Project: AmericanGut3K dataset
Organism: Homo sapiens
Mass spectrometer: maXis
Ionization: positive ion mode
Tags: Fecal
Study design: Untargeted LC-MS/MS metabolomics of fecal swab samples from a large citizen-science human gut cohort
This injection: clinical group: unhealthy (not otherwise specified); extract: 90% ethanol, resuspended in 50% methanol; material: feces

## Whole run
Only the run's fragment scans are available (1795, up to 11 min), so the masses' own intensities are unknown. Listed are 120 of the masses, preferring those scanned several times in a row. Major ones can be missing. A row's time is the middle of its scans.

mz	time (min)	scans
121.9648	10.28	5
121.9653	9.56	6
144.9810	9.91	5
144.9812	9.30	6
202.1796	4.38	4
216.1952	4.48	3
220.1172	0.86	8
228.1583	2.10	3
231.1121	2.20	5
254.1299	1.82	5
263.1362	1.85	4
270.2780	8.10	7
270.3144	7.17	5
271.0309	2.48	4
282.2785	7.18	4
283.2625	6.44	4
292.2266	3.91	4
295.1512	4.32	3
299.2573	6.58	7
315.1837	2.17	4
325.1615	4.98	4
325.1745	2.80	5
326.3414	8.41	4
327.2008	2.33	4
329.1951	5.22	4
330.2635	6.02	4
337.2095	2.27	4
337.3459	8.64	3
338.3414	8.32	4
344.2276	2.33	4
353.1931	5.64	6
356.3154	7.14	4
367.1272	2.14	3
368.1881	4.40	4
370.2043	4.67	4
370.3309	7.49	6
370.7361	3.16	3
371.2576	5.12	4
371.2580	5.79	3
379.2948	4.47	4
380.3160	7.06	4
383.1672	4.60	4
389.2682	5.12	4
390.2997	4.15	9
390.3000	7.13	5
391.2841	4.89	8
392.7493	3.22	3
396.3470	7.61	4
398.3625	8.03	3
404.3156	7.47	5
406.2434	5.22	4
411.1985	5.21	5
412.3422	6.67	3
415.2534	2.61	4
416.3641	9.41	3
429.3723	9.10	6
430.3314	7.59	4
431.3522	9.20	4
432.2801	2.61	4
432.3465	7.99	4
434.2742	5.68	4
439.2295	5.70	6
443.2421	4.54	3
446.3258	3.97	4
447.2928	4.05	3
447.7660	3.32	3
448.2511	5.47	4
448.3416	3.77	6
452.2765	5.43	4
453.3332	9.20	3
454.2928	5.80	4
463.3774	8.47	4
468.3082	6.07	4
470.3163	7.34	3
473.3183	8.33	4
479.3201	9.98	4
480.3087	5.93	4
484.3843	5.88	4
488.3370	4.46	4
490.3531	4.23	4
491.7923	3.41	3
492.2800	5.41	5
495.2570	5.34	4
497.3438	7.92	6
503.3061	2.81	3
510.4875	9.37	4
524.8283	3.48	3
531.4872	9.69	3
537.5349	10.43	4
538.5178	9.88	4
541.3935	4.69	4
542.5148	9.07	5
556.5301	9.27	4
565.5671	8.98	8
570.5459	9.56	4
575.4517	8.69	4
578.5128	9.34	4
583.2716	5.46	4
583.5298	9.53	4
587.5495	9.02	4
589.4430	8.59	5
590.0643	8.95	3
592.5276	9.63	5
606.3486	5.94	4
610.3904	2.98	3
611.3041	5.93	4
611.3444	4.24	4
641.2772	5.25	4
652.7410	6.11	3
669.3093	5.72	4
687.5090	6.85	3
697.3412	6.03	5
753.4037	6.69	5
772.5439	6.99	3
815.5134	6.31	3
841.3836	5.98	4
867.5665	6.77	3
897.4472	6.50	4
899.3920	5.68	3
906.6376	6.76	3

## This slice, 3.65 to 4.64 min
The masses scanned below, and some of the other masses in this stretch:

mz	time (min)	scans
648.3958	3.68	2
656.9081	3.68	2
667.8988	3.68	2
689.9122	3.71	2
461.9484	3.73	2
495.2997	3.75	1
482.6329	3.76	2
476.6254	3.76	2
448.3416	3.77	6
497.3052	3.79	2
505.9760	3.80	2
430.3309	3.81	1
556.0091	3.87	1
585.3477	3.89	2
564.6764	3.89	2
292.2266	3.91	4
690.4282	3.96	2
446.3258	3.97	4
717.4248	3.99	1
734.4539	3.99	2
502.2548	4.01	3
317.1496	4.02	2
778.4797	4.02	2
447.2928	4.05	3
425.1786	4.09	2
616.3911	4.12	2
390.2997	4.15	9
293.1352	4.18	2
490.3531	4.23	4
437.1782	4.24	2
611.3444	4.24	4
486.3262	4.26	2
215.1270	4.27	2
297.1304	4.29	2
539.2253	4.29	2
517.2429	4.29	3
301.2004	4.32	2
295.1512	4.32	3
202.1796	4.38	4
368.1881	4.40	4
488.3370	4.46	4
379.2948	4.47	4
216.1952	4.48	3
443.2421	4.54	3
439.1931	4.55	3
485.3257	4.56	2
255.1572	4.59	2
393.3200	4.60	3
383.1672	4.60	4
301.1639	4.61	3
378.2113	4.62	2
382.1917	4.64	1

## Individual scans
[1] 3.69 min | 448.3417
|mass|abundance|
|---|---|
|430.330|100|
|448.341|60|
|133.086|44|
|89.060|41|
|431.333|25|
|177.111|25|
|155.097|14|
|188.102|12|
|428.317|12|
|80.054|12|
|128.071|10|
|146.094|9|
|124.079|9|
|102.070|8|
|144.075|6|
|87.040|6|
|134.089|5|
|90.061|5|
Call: The ion is C27H46NO4+. Class: Steroids and steroid derivatives.
Peak assignments:
m/z 430.330 C27H44NO3+
m/z 128.071 C6H10NO2+

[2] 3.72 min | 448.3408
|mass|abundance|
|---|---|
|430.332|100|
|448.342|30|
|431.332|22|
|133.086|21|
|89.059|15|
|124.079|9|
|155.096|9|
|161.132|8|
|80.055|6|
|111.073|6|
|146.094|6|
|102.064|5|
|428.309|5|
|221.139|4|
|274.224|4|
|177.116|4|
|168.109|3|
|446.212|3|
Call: The ion is C27H46NO4+. A better scan would help confirm this.
Peak assignments:
m/z 448.342 C27H46NO4+ precursor
m/z 430.332 C27H44NO3+
m/z 161.132 C12H17+

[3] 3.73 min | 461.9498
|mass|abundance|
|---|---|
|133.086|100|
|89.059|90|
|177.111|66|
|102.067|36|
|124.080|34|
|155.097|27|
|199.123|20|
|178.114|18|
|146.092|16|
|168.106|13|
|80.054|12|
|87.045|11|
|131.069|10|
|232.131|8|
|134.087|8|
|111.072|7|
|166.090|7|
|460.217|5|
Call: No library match. No formula scored well. Small ions: 133.086 C6H13O3+, 89.059 C4H9O2+. Often a marker: 133.086 (polyethylene glycol unit), 89.059 (polyethylene glycol unit); isomers are possible.

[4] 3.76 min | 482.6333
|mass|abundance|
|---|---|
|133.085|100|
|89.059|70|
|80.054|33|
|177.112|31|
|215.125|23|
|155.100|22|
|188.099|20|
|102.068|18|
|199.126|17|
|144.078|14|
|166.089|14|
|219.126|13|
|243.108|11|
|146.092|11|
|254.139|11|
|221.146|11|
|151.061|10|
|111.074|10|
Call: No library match. No formula scored well. Small ions: 133.085 C6H13O3+, 89.059 C4H9O2+. Often a marker: 133.085 (polyethylene glycol unit), 89.059 (polyethylene glycol unit); isomers are possible.

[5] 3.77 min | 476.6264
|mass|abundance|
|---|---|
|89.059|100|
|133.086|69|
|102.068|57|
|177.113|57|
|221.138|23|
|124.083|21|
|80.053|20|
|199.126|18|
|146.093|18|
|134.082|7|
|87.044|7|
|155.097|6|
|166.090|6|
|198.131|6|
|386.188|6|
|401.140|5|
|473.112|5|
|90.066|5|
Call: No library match. No formula scored well. Small ions: 133.086 C6H13O3+, 89.059 C4H9O2+, 87.044 C4H7O2+. Often a marker: 133.086 (polyethylene glycol unit), 89.059 (polyethylene glycol unit); isomers are possible.

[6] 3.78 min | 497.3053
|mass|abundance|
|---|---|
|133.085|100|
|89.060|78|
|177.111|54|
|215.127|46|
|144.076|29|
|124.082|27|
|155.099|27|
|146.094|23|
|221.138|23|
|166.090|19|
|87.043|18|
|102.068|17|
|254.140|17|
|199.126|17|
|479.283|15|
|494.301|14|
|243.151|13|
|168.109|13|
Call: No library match. No formula scored well. Small ions: 144.076 C5H10N3O2+, 89.060 C4H9O2+, 87.043 C4H7O2+. Often a marker: 89.060 (polyethylene glycol unit); isomers are possible.

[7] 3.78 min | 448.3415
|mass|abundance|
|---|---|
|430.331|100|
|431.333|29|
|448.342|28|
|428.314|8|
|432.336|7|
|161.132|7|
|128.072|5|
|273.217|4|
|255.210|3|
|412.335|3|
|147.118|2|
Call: The ion is C27H46NO4+. Class: Steroids and steroid derivatives.
Peak assignments:
m/z 448.342 C27H46NO4+ precursor
m/z 430.331 C27H44NO3+
m/z 161.132 C12H17+

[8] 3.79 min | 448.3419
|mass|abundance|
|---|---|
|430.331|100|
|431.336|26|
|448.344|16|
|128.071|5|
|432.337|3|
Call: The ion is C27H46NO4+. Class: Steroids and steroid derivatives.
Peak assignments:
m/z 448.344 C27H46NO4+ precursor
m/z 430.331 C27H44NO3+
m/z 128.071 C6H10NO2+

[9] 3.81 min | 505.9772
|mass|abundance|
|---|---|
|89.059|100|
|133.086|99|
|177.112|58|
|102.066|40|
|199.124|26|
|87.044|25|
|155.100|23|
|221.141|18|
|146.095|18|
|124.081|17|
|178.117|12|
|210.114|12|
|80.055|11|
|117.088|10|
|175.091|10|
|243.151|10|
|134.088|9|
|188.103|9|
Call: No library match. No formula scored well. Small ions: 133.086 C6H13O3+, 89.059 C4H9O2+, 87.044 C4H7O2+. Often a marker: 133.086 (polyethylene glycol unit), 89.059 (polyethylene glycol unit); isomers are possible.

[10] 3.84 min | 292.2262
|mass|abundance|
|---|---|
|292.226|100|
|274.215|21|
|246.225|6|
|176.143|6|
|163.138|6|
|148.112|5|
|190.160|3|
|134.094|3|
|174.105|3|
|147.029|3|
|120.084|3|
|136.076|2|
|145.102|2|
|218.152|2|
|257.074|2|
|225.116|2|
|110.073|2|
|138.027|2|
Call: The ion is C18H30NO2+.
Peak assignments:
m/z 292.226 C18H30NO2+ precursor
m/z 274.215 C18H28NO+
m/z 218.152 C14H20NO+
m/z 176.143 C12H18N+
m/z 148.112 C10H14N+
m/z 136.076 C8H10NO+

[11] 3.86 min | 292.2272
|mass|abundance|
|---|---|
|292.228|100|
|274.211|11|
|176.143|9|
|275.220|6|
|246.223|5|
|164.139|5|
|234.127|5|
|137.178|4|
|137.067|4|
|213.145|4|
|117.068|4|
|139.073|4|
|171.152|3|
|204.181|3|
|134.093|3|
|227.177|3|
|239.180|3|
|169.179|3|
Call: Likely formula C18H29NO2 ([M+H]+, ion C18H30NO2+).

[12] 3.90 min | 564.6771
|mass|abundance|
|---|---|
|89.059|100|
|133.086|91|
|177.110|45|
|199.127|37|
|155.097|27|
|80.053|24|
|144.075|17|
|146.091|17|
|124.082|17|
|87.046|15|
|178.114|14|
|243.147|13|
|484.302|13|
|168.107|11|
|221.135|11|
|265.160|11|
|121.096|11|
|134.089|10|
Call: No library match. No formula scored well. Small ions: 146.091 C5H12N3O2+, 133.086 C6H13O3+, 89.059 C4H9O2+. Often a marker: 133.086 (polyethylene glycol unit), 89.059 (polyethylene glycol unit); isomers are possible.

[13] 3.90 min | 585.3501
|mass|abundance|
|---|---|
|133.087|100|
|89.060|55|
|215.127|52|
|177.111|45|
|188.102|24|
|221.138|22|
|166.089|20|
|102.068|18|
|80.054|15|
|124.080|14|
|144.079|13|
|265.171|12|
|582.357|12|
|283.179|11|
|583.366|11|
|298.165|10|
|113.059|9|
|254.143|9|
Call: Tentative composition C27H53O13+. A better scan would help confirm this.

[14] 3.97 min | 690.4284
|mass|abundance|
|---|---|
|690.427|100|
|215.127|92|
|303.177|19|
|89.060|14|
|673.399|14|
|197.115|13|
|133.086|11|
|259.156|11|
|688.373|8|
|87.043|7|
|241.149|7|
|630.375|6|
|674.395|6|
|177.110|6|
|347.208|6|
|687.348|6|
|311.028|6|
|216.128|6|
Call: Tentative composition C31H64NO15+. This ion alone may not settle the call.
Peak assignments:
m/z 690.427 C31H64NO15+ precursor
m/z 674.395 C30H60NO15+
m/z 673.399 C31H61O15+
m/z 259.156 C16H21NO2+•
m/z 215.127 C11H19O4+
m/z 133.086 C6H13O3+
m/z 89.060 C4H9O2+
m/z 87.043 C4H7O2+

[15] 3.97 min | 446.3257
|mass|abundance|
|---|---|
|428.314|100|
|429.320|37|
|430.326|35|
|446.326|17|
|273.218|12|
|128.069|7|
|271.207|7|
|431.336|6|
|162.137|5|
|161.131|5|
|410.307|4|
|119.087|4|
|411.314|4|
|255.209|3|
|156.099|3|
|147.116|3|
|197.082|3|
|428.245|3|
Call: The ion is C27H44NO4+. A better scan would help confirm this.
Peak assignments:
m/z 446.326 C27H44NO4+ precursor
m/z 429.320 C27H43NO3+•
m/z 428.314 C27H42NO3+
m/z 128.069 C6H10NO2+

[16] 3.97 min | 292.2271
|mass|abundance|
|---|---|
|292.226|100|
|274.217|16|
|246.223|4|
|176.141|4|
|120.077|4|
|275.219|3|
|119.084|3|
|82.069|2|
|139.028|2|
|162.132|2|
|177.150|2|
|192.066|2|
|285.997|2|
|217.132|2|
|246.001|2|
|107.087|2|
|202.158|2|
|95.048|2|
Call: The ion is C18H30NO2+.

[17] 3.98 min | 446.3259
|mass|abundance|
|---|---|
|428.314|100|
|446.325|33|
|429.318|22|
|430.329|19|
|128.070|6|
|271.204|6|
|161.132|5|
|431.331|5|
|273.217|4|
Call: The ion is C27H44NO4+. Class: Steroids and steroid derivatives.
Peak assignments:
m/z 446.325 C27H44NO4+ precursor
m/z 428.314 C27H42NO3+
m/z 271.204 C19H27O+
m/z 161.132 C12H17+
m/z 128.070 C6H10NO2+

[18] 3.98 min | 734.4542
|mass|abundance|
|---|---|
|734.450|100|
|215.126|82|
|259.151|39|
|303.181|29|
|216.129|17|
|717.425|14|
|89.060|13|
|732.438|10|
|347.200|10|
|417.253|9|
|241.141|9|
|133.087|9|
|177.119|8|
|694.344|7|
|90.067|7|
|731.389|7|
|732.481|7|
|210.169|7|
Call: The ion is C33H68NO16+. A better scan would help confirm this.

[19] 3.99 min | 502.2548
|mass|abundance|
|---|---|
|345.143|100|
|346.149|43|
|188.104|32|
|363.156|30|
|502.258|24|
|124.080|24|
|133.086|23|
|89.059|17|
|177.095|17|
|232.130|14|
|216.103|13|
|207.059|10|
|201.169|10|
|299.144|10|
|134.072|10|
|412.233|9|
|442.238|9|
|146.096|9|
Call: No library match. No formula scored well. Small ions: 146.096 C10H12N+, 133.086 C6H13O3+. Often a marker: 133.086 (polyethylene glycol unit); isomers are possible.

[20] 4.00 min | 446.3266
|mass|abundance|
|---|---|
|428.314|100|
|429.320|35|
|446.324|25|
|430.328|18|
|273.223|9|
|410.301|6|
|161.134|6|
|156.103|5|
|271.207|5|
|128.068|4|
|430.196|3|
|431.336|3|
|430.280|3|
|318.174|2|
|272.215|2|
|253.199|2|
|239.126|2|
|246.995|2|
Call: The ion is C27H44NO4+. A better scan would help confirm this.
Peak assignments:
m/z 446.324 C27H44NO4+ precursor
m/z 428.314 C27H42NO3+

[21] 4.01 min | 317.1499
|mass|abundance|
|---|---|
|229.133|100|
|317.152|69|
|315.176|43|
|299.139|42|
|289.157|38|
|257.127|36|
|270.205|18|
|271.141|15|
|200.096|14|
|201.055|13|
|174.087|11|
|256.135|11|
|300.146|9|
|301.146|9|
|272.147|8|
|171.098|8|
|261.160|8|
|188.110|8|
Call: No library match. No formula scored well. Losses from the precursor: H2O to 299.139.

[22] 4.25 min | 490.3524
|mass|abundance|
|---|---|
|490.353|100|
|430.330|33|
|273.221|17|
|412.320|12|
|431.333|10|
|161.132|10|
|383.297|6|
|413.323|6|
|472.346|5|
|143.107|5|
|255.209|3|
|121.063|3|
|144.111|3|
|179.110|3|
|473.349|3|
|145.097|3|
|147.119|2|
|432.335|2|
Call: Likely formula C29H47NO5 ([M+H]+, ion C29H48NO5+). Class: Steroids and steroid derivatives.
Peak assignments:
m/z 490.353 C29H48NO5+ precursor
m/z 430.330 C27H44NO3+
m/z 412.320 C27H42NO2+
m/z 273.221 C19H29O+
m/z 161.132 C12H17+
m/z 143.107 C8H15O2+
Chance of each structure for C29H47NO5 [M+H]+:
CC(=O)OC1CC(CO)CNC12OC1CC3C4CCC5CC(O)CCC5(C)C4CCC3(C)C1C2C (in silico) (15%)
CC(=O)OC1CCC2(C)C(CCC3C2CCC2(C)C3CC3OC4(NCC(CO)CC4O)C(C)C32)C1 (in silico) (3%)
something else (82%)

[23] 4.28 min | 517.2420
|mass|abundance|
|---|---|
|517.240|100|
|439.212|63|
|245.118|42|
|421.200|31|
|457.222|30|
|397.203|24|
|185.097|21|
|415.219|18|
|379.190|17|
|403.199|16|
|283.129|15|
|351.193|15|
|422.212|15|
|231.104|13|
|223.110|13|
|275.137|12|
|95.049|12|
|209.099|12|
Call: The ion is C28H37O9+.
Peak assignments:
m/z 517.240 C28H37O9+ precursor
m/z 457.222 C26H33O7+
m/z 439.212 C26H31O6+
m/z 421.200 C26H29O5+
m/z 379.190 C24H27O4+
m/z 351.193 C23H27O3+
m/z 245.118 C15H17O3+
m/z 223.110 C16H15O+
m/z 185.097 C13H13O+
m/z 95.049 C6H7O+

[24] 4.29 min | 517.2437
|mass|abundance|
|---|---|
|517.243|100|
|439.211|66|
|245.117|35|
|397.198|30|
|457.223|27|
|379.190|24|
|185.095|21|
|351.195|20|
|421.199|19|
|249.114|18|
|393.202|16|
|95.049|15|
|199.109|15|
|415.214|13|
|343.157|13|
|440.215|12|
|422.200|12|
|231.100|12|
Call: Likely formula C28H36O9 ([M+H]+, ion C28H37O9+).
Peak assignments:
m/z 517.243 C28H37O9+ precursor
m/z 439.211 C26H31O6+
m/z 421.199 C26H29O5+
m/z 379.190 C24H27O4+
m/z 351.195 C23H27O3+
m/z 245.117 C15H17O3+
m/z 231.100 C14H15O3+
m/z 185.095 C13H13O+
m/z 95.049 C6H7O+

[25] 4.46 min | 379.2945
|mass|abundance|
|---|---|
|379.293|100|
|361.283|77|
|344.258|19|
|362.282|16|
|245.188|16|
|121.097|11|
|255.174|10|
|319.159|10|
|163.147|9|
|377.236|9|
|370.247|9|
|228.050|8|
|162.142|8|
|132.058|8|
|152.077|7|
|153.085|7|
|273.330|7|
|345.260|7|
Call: The ion is C22H39N2O3+.
Peak assignments:
m/z 379.293 C22H39N2O3+ precursor
m/z 361.283 C22H37N2O2+
m/z 344.258 C22H34NO2+
m/z 245.188 C17H25O+
m/z 163.147 C12H19+
m/z 121.097 C4H13N2O2+

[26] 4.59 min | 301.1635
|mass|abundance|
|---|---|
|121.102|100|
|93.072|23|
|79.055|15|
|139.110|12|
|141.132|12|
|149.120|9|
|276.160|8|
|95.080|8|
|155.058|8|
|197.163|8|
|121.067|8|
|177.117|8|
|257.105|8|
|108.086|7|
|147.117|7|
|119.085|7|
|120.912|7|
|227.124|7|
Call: The ion is C15H25O6+.
Peak assignments:
m/z 147.117 C11H15+
m/z 121.102 C9H13+
m/z 119.085 C9H11+
m/z 79.055 C6H7+

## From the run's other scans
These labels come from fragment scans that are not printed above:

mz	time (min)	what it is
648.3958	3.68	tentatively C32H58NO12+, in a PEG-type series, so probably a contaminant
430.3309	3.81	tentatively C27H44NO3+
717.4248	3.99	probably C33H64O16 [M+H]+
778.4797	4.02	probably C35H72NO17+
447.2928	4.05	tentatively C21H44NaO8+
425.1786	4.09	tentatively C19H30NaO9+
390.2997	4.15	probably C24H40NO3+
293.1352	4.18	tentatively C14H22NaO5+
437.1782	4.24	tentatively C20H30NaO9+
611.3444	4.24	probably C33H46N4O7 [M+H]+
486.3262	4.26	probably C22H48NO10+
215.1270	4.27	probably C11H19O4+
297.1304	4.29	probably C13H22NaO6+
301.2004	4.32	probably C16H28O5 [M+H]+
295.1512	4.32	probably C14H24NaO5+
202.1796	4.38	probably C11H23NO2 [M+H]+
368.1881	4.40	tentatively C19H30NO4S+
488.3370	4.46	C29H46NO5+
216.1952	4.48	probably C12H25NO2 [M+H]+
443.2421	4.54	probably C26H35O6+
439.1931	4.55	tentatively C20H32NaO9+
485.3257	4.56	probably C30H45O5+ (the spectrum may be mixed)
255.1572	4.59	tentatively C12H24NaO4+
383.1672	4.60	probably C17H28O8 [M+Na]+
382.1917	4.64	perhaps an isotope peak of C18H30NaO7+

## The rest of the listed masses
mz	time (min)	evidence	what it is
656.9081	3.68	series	probably a PEG-type polymer or detergent, in a series 44.026 Da apart in neutral mass
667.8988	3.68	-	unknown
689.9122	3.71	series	probably a PEG-type polymer or detergent, in a series 44.026 Da apart in neutral mass
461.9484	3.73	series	probably a PEG-type polymer or detergent, in a series 44.026 Da apart in neutral mass
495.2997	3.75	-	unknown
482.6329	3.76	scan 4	unknown
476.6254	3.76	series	probably a PEG-type polymer or detergent, in a series 44.026 Da apart in neutral mass
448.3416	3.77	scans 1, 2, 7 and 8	C27H46NO4+
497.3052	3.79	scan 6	unknown
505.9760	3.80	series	probably a PEG-type polymer or detergent, in a series 44.026 Da apart in neutral mass
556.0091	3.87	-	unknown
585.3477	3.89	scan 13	tentatively C27H53O13+
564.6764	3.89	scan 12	unknown
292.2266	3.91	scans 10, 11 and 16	probably C18H29NO2 [M+H]+
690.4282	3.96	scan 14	tentatively C31H64NO15+
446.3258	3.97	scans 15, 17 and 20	probably C27H44NO4+
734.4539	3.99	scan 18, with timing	probably [M+NH4]+ of the molecule that gives 717.4248 (C33H64O16)
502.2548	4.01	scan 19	unknown
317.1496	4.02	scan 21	unknown
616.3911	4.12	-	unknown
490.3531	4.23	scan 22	probably C29H47NO5 [M+H]+
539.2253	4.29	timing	probably [M+Na]+ of the molecule that gives 517.2429 (C28H36O9)
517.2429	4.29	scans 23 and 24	probably C28H36O9 [M+H]+
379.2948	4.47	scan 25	C22H39N2O3+
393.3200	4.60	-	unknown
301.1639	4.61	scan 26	C15H25O6+
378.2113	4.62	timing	probably [M+NH4]+ of the molecule that gives 383.1672 (C17H28O8)

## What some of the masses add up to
- At 3.99 min, 2 masses probably come from one molecule, C33H64O16: 717.4248 [M+H]+ and 734.4539 [M+NH4]+.
- At 4.29 min, 2 masses probably come from one molecule, C28H36O9: 517.2429 [M+H]+ and 539.2253 [M+Na]+.
- At 4.60 min, 2 masses probably come from one molecule, C17H28O8: 383.1672 [M+Na]+ and 378.2113 [M+NH4]+.